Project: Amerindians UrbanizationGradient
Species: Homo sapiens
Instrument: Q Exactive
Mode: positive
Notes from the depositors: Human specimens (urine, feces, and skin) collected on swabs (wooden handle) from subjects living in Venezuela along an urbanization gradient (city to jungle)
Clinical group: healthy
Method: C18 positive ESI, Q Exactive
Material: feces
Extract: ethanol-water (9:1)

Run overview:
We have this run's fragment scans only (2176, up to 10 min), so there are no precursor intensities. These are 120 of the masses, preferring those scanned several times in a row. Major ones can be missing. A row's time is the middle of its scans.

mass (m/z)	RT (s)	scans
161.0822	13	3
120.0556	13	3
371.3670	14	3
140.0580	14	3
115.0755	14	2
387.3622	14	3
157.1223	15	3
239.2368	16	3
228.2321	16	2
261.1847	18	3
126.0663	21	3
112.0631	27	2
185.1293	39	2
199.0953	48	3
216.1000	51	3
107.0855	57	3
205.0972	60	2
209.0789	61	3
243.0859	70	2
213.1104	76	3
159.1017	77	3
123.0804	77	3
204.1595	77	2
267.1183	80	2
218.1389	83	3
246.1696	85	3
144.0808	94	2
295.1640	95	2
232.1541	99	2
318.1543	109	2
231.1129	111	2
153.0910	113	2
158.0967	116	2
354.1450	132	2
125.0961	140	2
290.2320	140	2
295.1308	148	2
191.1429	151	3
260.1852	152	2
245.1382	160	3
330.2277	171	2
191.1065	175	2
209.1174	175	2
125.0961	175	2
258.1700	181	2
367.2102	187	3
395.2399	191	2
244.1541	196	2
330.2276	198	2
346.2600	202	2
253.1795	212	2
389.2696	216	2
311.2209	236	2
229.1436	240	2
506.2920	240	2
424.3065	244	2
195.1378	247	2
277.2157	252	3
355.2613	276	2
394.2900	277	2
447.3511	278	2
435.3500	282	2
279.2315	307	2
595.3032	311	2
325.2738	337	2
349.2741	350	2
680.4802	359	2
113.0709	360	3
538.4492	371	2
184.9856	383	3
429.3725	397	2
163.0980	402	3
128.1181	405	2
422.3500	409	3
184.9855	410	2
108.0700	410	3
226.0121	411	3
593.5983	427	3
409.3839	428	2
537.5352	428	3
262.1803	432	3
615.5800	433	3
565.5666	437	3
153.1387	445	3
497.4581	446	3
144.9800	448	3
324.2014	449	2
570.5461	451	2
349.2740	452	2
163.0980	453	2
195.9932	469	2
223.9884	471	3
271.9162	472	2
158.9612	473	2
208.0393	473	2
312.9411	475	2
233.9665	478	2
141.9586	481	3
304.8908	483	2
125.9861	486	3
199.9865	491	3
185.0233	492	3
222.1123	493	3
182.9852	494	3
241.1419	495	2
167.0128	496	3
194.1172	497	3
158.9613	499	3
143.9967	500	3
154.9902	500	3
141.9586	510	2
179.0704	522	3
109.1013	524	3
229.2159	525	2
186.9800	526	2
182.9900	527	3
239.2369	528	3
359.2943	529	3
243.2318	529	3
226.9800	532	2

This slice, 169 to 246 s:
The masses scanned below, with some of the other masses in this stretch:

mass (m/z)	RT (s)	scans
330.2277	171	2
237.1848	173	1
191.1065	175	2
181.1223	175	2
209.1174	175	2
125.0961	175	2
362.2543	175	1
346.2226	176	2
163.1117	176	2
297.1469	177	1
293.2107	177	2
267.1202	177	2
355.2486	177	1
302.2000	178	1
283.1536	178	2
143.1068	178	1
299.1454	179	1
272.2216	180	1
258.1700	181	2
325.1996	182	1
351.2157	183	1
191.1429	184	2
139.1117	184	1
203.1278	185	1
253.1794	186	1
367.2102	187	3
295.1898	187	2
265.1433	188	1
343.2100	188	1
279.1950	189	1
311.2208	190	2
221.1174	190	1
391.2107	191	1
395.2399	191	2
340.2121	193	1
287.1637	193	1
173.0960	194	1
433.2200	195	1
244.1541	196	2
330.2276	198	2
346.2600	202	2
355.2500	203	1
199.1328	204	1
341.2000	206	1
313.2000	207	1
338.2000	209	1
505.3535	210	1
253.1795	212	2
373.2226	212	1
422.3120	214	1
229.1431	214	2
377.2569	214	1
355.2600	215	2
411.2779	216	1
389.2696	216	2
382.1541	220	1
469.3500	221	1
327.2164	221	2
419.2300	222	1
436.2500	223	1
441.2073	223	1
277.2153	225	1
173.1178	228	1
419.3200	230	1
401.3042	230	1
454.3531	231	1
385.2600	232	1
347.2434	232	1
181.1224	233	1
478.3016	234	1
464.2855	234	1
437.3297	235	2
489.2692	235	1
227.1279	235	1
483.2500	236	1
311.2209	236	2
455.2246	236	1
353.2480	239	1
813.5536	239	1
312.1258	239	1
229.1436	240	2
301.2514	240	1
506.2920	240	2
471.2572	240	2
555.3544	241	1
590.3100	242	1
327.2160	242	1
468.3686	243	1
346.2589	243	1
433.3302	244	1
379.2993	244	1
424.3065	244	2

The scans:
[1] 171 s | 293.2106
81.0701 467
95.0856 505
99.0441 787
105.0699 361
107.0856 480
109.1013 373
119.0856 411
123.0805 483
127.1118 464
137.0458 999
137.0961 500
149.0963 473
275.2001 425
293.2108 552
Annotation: Mass differences fit H2O to 275.2001. By mass alone: 119.0856 C9H11+, 109.1013 C8H13+, 107.0856 C8H11+, 105.0699 C8H9+, 95.0856 C7H11+, 81.0701 C6H9+. No confident formula. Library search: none.

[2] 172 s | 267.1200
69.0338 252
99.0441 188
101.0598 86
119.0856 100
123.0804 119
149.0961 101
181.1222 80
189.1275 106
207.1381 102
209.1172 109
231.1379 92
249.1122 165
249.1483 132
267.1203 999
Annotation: Ion formula probably C12H20NaO5+. (p = 0.56).
Peak formulas, by exact mass:
267.1203 = C12H20NaO5+ (precursor)
209.1172 = C12H17O3+
181.1222 = C11H17O2+ loss of CH3NaO3
149.0961 = C10H13O+
123.0804 = C8H11O+
119.0856 = C9H11+
101.0598 = C5H9O2+
99.0441 = C5H7O2+
69.0338 = C4H5O+

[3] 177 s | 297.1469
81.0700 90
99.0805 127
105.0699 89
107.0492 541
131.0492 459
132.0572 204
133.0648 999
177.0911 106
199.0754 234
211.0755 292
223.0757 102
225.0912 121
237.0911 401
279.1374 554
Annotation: Mass differences fit H2O to 279.1374. Candidate ion formulas, none certain: C19H21O3+ 0.86; C14H22ClN4O+ 0.09. Under C19H21O3+: assigned ions: 279.1374 C19H19O2+, 237.0911 C16H13O2+, 225.0912 C15H13O2+, 223.0757 C15H11O2+, 211.0755 C14H11O2+, 199.0754 C13H11O2+, 177.0911 C11H13O2+, 133.0648 C9H9O+, 131.0492 C9H7O+, 107.0492 C7H7O+, 105.0699 C8H9+, 99.0805 C6H11O+, 81.0700 C6H9+. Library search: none. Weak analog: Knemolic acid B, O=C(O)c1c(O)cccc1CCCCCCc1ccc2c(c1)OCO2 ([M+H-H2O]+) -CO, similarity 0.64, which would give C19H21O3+.

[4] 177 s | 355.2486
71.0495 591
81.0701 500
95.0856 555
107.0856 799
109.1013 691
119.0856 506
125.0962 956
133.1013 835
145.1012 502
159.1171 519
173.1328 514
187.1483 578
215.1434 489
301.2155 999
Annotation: The ion is C20H35O5+. (p = 0.99).
Peak formulas, by exact mass:
301.2155 = C20H29O2+ loss of 3 H2O
187.1483 = C14H19+
173.1328 = C13H17+
159.1171 = C12H15+
145.1012 = C11H13+
119.0856 = C9H11+
109.1013 = C8H13+
107.0856 = C8H11+
95.0856 = C7H11+
81.0701 = C6H9+
71.0495 = C4H7O+

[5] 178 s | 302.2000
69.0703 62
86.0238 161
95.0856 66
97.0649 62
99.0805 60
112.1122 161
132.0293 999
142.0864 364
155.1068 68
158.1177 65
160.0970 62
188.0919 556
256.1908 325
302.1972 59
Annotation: By mass alone: 112.1122 C7H14N+, 95.0856 C7H11+, 86.0238 C3H4NO2+, 69.0703 C5H9+. No confident formula. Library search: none.

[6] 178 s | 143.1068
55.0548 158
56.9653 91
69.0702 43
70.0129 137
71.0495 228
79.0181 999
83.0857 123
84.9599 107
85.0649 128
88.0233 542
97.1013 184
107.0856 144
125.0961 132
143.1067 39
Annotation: C8H15O2+; most likely C8H14O2 as [M+H]+. No structure assigned. Much of the strong signal is not assigned to this ion.

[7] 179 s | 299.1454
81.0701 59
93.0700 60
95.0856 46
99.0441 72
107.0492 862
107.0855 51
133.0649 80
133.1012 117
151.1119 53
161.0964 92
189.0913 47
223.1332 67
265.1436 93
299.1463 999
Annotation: By mass alone: 107.0855 C8H11+, 95.0856 C7H11+, 93.0700 C7H9+, 81.0701 C6H9+. No confident formula. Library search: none.

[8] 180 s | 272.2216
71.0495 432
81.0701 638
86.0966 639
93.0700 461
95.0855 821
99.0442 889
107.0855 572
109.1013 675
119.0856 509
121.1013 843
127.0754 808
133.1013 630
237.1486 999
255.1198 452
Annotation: Ion formula probably C15H30NO3+. (p = 0.56).
Peak formulas, by exact mass:
127.0754 = C7H11O2+
119.0856 = C9H11+
109.1013 = C8H13+
107.0855 = C8H11+
99.0442 = C5H7O2+
95.0855 = C7H11+
93.0700 = C7H9+
81.0701 = C6H9+
71.0495 = C4H7O+

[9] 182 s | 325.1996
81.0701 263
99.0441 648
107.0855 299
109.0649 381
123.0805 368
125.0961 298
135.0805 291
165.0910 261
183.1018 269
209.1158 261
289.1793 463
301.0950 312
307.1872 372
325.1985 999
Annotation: Mass differences fit 2 H2O to 289.1793. Candidate ion formulas, none certain: C18H29O5+ 0.72. Under C18H29O5+: assigned ions: 289.1793 C18H25O3+, 183.1018 C10H15O3+, 165.0910 C10H13O2+, 135.0805 C9H11O+, 123.0805 C8H11O+, 109.0649 C7H9O+, 107.0855 C8H11+, 99.0441 C5H7O2+, 81.0701 C6H9+. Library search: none.

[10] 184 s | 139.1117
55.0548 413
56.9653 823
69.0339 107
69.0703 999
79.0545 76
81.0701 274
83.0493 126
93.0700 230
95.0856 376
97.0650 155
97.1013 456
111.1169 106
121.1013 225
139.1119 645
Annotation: The ion is C9H15O+. (p = 1.00).
Peak formulas, by exact mass:
139.1119 = C9H15O+ (precursor)
111.1169 = C8H15+ loss of CO
97.1013 = C7H13+ loss of C2H2O
97.0650 = C6H9O+ loss of C3H6
95.0856 = C7H11+ loss of C2H4O
93.0700 = C7H9+ loss of C2H6O
83.0493 = C5H7O+ loss of C4H8
81.0701 = C6H9+ loss of C3H6O
79.0545 = C6H7+ loss of C3H8O
69.0703 = C5H9+ loss of C4H6O
69.0339 = C4H5O+ loss of C5H10
55.0548 = C4H7+ loss of C5H8O

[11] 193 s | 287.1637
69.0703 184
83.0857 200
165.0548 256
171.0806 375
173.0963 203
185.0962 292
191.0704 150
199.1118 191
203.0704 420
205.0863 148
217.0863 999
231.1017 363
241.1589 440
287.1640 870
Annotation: The ion is C18H23O3+. (p = 1.00).
Peak formulas, by exact mass:
287.1640 = C18H23O3+ (precursor)
241.1589 = C17H21O+ loss of CH2O2
231.1017 = C14H15O3+ loss of C4H8
217.0863 = C13H13O3+ loss of C5H10
205.0863 = C12H13O3+ loss of C6H10
203.0704 = C12H11O3+ loss of C6H12
199.1118 = C14H15O+ loss of C4H8O2
191.0704 = C11H11O3+ loss of C7H12
185.0962 = C13H13O+
173.0963 = C12H13O+
171.0806 = C12H11O+
165.0548 = C9H9O3+
83.0857 = C6H11+
69.0703 = C5H9+

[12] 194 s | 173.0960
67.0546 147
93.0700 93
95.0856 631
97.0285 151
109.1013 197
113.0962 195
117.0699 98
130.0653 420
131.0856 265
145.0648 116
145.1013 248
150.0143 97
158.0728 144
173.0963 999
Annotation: The ion is C12H13O+.

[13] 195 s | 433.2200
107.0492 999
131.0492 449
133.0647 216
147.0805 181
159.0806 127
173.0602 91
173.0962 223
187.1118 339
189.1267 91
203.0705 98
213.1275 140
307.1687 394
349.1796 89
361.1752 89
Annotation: C24H33O7+; most likely C24H32O7 as [M+H]+. No structure assigned. (p = 0.77).
Peak formulas, by exact mass:
349.1796 = C23H25O3+
307.1687 = C21H23O2+
213.1275 = C15H17O+
203.0705 = C12H11O3+
189.1267 = C13H17O+
187.1118 = C13H15O+
173.0962 = C12H13O+
173.0602 = C11H9O2+
159.0806 = C11H11O+
147.0805 = C10H11O+
133.0647 = C9H9O+
131.0492 = C9H7O+
107.0492 = C7H7O+

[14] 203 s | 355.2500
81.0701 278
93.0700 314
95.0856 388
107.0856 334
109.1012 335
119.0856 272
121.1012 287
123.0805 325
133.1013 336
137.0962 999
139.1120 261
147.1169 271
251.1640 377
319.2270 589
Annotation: Ion formula probably C20H35O5+. (p = 0.77).
Peak formulas, by exact mass:
319.2270 = C20H31O3+ loss of 2 H2O
251.1640 = C15H23O3+
147.1169 = C11H15+
139.1120 = C9H15O+
137.0962 = C9H13O+
123.0805 = C8H11O+
119.0856 = C9H11+
109.1012 = C8H13+
107.0856 = C8H11+
95.0856 = C7H11+
93.0700 = C7H9+
81.0701 = C6H9+

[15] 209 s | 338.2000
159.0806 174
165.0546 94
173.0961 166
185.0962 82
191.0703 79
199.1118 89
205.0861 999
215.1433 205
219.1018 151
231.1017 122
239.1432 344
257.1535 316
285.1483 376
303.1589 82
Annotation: No confident formula. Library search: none.

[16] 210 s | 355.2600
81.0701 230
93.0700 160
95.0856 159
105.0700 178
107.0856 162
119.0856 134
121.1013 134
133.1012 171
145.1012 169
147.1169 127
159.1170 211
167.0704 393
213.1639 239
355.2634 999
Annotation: Ion formula probably C24H35O2+. (p = 0.63).
Peak formulas, by exact mass:
355.2634 = C24H35O2+ (precursor)
213.1639 = C16H21+
159.1170 = C12H15+
147.1169 = C11H15+
145.1012 = C11H13+
119.0856 = C9H11+
107.0856 = C8H11+
105.0700 = C8H9+
95.0856 = C7H11+
93.0700 = C7H9+
81.0701 = C6H9+

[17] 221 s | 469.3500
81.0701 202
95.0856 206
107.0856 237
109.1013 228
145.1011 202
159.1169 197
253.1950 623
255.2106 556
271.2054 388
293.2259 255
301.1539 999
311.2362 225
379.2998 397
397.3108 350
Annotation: By mass alone: 159.1169 C12H15+, 145.1011 C11H13+, 109.1013 C8H13+, 107.0856 C8H11+, 95.0856 C7H11+, 81.0701 C6H9+. No confident formula. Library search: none.

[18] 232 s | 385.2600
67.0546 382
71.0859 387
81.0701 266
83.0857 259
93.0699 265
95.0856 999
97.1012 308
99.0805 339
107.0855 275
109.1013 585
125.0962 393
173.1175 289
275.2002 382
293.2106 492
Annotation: Ion formula probably C21H37O6+. (p = 0.74).
Peak formulas, by exact mass:
293.2106 = C18H29O3+ loss of C3H8O3
275.2002 = C18H27O2+
173.1175 = C9H17O3+
109.1013 = C8H13+
107.0855 = C8H11+
99.0805 = C6H11O+
97.1012 = C7H13+
95.0856 = C7H11+
93.0699 = C7H9+
83.0857 = C6H11+
81.0701 = C6H9+
71.0859 = C5H11+
67.0546 = C5H7+

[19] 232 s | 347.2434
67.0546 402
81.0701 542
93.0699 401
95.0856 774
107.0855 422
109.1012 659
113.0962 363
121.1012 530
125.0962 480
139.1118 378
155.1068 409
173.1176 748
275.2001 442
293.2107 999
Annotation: Tentatively the lipid FA 18:1;O4 (C18H34O6, [M+H]+). (p = 0.51).
Peak formulas, by exact mass:
293.2107 = C18H29O3+ loss of 3 H2O
275.2001 = C18H27O2+
173.1176 = C9H17O3+
155.1068 = C9H15O2+
139.1118 = C9H15O+
113.0962 = C7H13O+
109.1012 = C8H13+
107.0855 = C8H11+
95.0856 = C7H11+
93.0699 = C7H9+
81.0701 = C6H9+
67.0546 = C5H7+

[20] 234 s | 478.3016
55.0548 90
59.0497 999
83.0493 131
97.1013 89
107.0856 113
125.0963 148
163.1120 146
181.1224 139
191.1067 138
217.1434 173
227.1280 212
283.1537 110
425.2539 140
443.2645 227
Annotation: C23H44NO9+; most likely C23H40O9 as [M+NH4]+. No structure assigned. (p = 0.78).
Peak formulas, by exact mass:
443.2645 = C23H39O8+ loss of H2O + NH3
425.2539 = C23H37O7+ loss of 2 H2O + NH3
227.1280 = C12H19O4+
217.1434 = C11H21O4+
191.1067 = C12H15O2+
181.1224 = C11H17O2+
163.1120 = C11H15O+
107.0856 = C8H11+
97.1013 = C7H13+
83.0493 = C5H7O+
59.0497 = C3H7O+
55.0548 = C4H7+

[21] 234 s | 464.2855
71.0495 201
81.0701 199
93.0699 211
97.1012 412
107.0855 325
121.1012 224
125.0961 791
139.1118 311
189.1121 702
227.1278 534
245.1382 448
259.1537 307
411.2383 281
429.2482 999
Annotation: Ion formula probably C22H42NO9+.
Peak formulas, by exact mass:
429.2482 = C22H37O8+ loss of H2O + NH3
411.2383 = C22H35O7+ loss of 2 H2O + NH3
259.1537 = C13H23O5+
245.1382 = C12H21O5+
227.1278 = C12H19O4+
189.1121 = C9H17O4+
139.1118 = C9H15O+
107.0855 = C8H11+
97.1012 = C7H13+
93.0699 = C7H9+
81.0701 = C6H9+
71.0495 = C4H7O+

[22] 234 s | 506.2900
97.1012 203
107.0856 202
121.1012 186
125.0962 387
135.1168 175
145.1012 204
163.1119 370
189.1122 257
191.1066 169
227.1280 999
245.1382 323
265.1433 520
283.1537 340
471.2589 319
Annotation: By mass alone: 145.1012 C11H13+, 107.0856 C8H11+, 97.1012 C7H13+. Candidate ion formulas, none certain: C31H40NO5+ 0.43; C28H44NO5S+ 0.21. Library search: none.

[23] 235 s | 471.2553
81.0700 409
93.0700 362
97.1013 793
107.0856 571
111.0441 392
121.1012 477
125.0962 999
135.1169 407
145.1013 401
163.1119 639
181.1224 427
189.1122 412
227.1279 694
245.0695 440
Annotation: C24H39O9+; most likely C24H38O9 as [M+H]+. No structure assigned. (p = 0.75).
Peak formulas, by exact mass:
227.1279 = C12H19O4+
189.1122 = C9H17O4+
181.1224 = C11H17O2+
163.1119 = C11H15O+
145.1013 = C11H13+
111.0441 = C6H7O2+
107.0856 = C8H11+
97.1013 = C7H13+
93.0700 = C7H9+
81.0700 = C6H9+

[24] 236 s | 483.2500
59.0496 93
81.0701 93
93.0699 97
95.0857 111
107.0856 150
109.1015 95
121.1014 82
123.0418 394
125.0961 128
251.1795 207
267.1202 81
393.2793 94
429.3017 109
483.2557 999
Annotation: By mass alone: 109.1015 C8H13+, 107.0856 C8H11+, 95.0857 C7H11+, 93.0699 C7H9+, 81.0701 C6H9+, 59.0496 C3H7O+. No confident formula. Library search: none.

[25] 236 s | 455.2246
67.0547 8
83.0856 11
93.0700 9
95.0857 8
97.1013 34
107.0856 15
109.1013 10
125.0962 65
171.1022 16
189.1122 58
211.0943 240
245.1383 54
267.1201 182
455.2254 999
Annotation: Ion formula probably C21H36NaO9+.
Peak formulas, by exact mass:
455.2254 = C21H36NaO9+ (precursor)
267.1201 = C12H20NaO5+
245.1383 = C12H21O5+
211.0943 = C9H16NaO4+
189.1122 = C9H17O4+
171.1022 = C9H15O3+
109.1013 = C8H13+
107.0856 = C8H11+
97.1013 = C7H13+
83.0856 = C6H11+

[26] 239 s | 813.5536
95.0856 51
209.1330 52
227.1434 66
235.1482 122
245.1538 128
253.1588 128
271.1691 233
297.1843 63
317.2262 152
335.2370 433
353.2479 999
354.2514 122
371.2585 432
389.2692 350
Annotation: The ion is C48H77O10+. (p = 1.00).
Peak formulas, by exact mass:
389.2692 = C24H37O4+
371.2585 = C24H35O3+
353.2479 = C24H33O2+
335.2370 = C24H31O+
317.2262 = C24H29+
297.1843 = C20H25O2+
271.1691 = C18H23O2+
253.1588 = C18H21O+
245.1538 = C16H21O2+
235.1482 = C18H19+
227.1434 = C16H19O+
209.1330 = C16H17+
95.0856 = C7H11+

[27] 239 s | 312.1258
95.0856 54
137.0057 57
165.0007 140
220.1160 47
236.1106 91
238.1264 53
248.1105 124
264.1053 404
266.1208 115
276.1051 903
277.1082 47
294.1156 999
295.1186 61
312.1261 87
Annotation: C15H22NO4S+; most likely C15H21NO4S as [M+H]+. No structure assigned. (p = 0.82).
Peak formulas, by exact mass:
312.1261 = C15H22NO4S+ (precursor)
294.1156 = C15H20NO3S+ loss of H2O
276.1051 = C15H18NO2S+ loss of 2 H2O
266.1208 = C14H20NO2S+ loss of CH2O2
264.1053 = C14H18NO2S+ loss of CH4O2
248.1105 = C14H18NOS+ loss of CH2O2 + H2O
238.1264 = C13H20NOS+ loss of C2H2O3
236.1106 = C13H18NOS+ loss of C2H4O3
220.1160 = C13H18NS+ loss of C2H4O4
165.0007 = C8H5O2S+
137.0057 = C7H5OS+
95.0856 = C7H11+

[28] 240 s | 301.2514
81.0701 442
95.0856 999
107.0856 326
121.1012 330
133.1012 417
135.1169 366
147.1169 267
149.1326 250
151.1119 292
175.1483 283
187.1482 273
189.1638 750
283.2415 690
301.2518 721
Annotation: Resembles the [M+H-H2O]+ spectrum of Androsterone (CC12CCC3C(CCC4CC(O)CCC43C)C1CCC2=O, m/z 273.2213); the precursor differs by +C2H4. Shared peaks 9, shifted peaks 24. Ion formula C21H33O+. The formula is firmer than the structure.
Peak formulas, by exact mass:
301.2518 = C21H33O+ (precursor)
283.2415 = C21H31+ loss of H2O
189.1638 = C14H21+
187.1482 = C14H19+
175.1483 = C13H19+
151.1119 = C10H15O+
149.1326 = C11H17+
147.1169 = C11H15+
107.0856 = C8H11+
95.0856 = C7H11+
81.0701 = C6H9+

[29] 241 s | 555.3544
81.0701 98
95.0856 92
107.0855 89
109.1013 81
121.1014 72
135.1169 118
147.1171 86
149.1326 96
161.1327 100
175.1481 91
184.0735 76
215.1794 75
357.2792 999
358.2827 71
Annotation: Ion formula probably C30H51O9+. Another ion of the same compound would help confirm this. (p = 0.60).
Peak formulas, by exact mass:
357.2792 = C24H37O2+
215.1794 = C16H23+
175.1481 = C13H19+
161.1327 = C12H17+
149.1326 = C11H17+
147.1171 = C11H15+
109.1013 = C8H13+
107.0855 = C8H11+
95.0856 = C7H11+
81.0701 = C6H9+

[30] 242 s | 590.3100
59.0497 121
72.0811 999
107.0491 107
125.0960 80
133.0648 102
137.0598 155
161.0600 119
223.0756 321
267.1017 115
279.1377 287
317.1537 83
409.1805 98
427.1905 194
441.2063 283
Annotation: By mass alone: 72.0811 C4H10N+, 59.0497 C3H7O+. Candidate ion formulas, none certain: C35H44NO7+ 0.10. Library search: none.

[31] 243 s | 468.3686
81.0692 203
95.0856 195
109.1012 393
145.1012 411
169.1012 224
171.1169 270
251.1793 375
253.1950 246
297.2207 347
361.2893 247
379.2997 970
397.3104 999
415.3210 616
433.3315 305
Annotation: C27H50NO5+; most likely C27H46O5 as [M+NH4]+. No structure assigned. (p = 0.95). Class: Steroids and steroid derivatives.
Peak formulas, by exact mass:
433.3315 = C27H45O4+ loss of H2O + NH3
415.3210 = C27H43O3+ loss of 2 H2O + NH3
397.3104 = C27H41O2+
379.2997 = C27H39O+
253.1950 = C19H25+
251.1793 = C19H23+
171.1169 = C13H15+
169.1012 = C13H13+
145.1012 = C11H13+
109.1012 = C8H13+
95.0856 = C7H11+
81.0692 = C6H9+

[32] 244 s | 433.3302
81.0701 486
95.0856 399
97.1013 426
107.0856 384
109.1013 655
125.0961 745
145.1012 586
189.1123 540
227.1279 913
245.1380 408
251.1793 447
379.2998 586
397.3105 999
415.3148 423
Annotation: Comes out with scan 31, and the two masses fit one molecule, C27H46O5, as [M+NH4]+ there and [M+H-H2O]+ here. That would make the ion C27H45O4+.
Peak formulas, by exact mass:
397.3105 = C27H41O2+ loss of 2 H2O
379.2998 = C27H39O+ loss of 3 H2O
227.1279 = C12H19O4+
189.1123 = C9H17O4+
145.1012 = C11H13+
109.1013 = C8H13+
107.0856 = C8H11+
97.1013 = C7H13+
95.0856 = C7H11+
81.0701 = C6H9+
Possible structures (probability):
Calcitetrol, C=C1C(=CC=C2CCCC3(C)C2CCC3C(C)CCC(O)C(C)(C)O)CC(O)CC1O as [M+H]+ (0.19)
CC(CCC(=O)C(C)(C)O)C1CCC2C3C(O)CC4CC(O)CCC4(C)C3CC(O)C12C as [M+H-H2O]+ (0.05)
Anhydroscymnol, CC(CCC1OCC1CO)C1CCC2C3C(O)CC4CC(O)CCC4(C)C3CC(O)C12C as [M+H-H2O]+ (0.04)
3alpha,7alpha,12alpha,24-tetrahydroxy-5beta-cholestan-26-al, CC(C=O)C(O)CCC(C)C1CCC2C3C(O)CC4CC(O)CCC4(C)C3CC(O)C12C as [M+H-H2O]+ (0.03)
something else (0.69)

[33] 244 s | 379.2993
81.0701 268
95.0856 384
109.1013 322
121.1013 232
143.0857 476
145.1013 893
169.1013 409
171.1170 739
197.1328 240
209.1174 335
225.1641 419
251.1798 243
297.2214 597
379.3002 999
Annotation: The ion is C27H39O+. (p = 1.00).
Peak formulas, by exact mass:
379.3002 = C27H39O+ (precursor)
297.2214 = C21H29O+ loss of C6H10
251.1798 = C19H23+
225.1641 = C17H21+
197.1328 = C15H17+
171.1170 = C13H15+
169.1013 = C13H13+
145.1013 = C11H13+
143.0857 = C11H11+
109.1013 = C8H13+
95.0856 = C7H11+
81.0701 = C6H9+

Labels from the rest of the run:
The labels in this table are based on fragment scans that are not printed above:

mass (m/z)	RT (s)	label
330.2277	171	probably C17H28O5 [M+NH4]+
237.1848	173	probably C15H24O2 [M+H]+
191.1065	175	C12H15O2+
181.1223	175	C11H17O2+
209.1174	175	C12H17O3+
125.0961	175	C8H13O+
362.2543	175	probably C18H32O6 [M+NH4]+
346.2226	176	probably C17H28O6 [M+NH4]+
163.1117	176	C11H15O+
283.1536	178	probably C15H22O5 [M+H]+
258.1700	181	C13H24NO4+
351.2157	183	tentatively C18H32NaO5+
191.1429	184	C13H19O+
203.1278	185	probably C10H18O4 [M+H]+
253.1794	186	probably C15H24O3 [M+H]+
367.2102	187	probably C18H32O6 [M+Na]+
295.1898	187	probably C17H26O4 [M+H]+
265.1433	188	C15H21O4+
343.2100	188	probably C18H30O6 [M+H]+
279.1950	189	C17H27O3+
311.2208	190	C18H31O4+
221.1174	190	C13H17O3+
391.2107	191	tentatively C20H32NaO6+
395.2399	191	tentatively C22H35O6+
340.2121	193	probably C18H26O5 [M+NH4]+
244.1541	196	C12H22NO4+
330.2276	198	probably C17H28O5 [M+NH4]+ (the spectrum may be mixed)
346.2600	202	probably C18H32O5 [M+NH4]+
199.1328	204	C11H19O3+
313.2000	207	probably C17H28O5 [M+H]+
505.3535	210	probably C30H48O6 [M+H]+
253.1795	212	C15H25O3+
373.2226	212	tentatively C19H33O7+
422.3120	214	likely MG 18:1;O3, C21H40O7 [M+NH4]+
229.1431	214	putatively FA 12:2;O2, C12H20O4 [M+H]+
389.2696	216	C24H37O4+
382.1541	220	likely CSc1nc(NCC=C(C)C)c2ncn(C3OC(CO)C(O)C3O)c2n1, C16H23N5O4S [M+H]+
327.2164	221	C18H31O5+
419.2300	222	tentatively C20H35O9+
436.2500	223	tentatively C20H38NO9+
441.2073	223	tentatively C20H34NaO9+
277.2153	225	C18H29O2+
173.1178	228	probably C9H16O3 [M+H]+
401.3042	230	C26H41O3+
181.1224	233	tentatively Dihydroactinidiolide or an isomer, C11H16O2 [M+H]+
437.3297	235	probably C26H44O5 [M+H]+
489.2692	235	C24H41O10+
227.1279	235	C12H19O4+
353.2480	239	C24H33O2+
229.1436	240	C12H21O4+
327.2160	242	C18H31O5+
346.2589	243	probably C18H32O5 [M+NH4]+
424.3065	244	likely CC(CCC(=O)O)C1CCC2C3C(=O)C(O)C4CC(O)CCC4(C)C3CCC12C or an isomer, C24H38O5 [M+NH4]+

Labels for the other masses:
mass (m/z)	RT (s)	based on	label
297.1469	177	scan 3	unassigned
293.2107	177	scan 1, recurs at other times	unassigned (perhaps background, or a peak's tail)
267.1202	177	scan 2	tentatively C12H20NaO5+
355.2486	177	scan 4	C20H35O5+
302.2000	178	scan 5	unassigned
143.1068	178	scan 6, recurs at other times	probably C8H14O2 [M+H]+ (the spectrum may be mixed) (perhaps background, or a peak's tail)
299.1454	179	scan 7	unassigned
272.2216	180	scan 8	tentatively C15H30NO3+
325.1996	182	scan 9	unassigned
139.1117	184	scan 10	C9H15O+
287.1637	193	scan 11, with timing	probably [M+H-2H2O]+ of the molecule that gives 340.2121 (C18H26O5)
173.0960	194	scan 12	probably C12H13O+
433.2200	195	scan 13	probably C24H32O7 [M+H]+
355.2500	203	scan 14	tentatively C20H35O5+
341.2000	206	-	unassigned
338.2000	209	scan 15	unassigned
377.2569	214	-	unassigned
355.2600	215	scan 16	tentatively C24H35O2+
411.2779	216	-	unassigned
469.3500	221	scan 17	unassigned
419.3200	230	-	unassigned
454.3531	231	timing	probably [M+NH4]+ of the molecule that gives 437.3297 (C26H44O5)
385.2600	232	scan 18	tentatively C21H37O6+
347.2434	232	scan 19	tentatively FA 18:1;O4, C18H34O6 [M+H]+
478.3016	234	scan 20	probably C23H40O9 [M+NH4]+
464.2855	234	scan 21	tentatively C22H42NO9+
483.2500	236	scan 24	unassigned
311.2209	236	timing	probably [M+H-2H2O]+ of the molecule that gives 347.2434 (tentatively FA 18:1;O4)
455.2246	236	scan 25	tentatively C21H36NaO9+
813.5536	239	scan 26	C48H77O10+
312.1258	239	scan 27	probably C15H21NO4S [M+H]+
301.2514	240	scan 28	C21H33O+
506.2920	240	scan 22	unassigned
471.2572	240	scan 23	probably C24H38O9 [M+H]+
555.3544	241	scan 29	tentatively C30H51O9+
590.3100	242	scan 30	unassigned
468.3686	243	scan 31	probably C27H46O5 [M+NH4]+
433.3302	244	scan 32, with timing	probably [M+H-H2O]+ of the molecule that gives 468.3686 (C27H46O5)
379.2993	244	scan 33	C27H39O+

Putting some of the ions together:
- At 193 s, 2 masses probably come from one molecule, C18H26O5: 340.2121 [M+NH4]+ and 287.1637 [M+H-2H2O]+.
- At 232 s, 2 masses probably come from one molecule, tentatively FA 18:1;O4 (C18H34O6): 347.2434 [M+H]+ and 311.2209 [M+H-2H2O]+.
- At 235 s, 2 masses probably come from one molecule, C26H44O5: 437.3297 [M+H]+ and 454.3531 [M+NH4]+.
- At 243 s, 2 masses probably come from one molecule, C27H46O5: 468.3686 [M+NH4]+ and 433.3302 [M+H-H2O]+.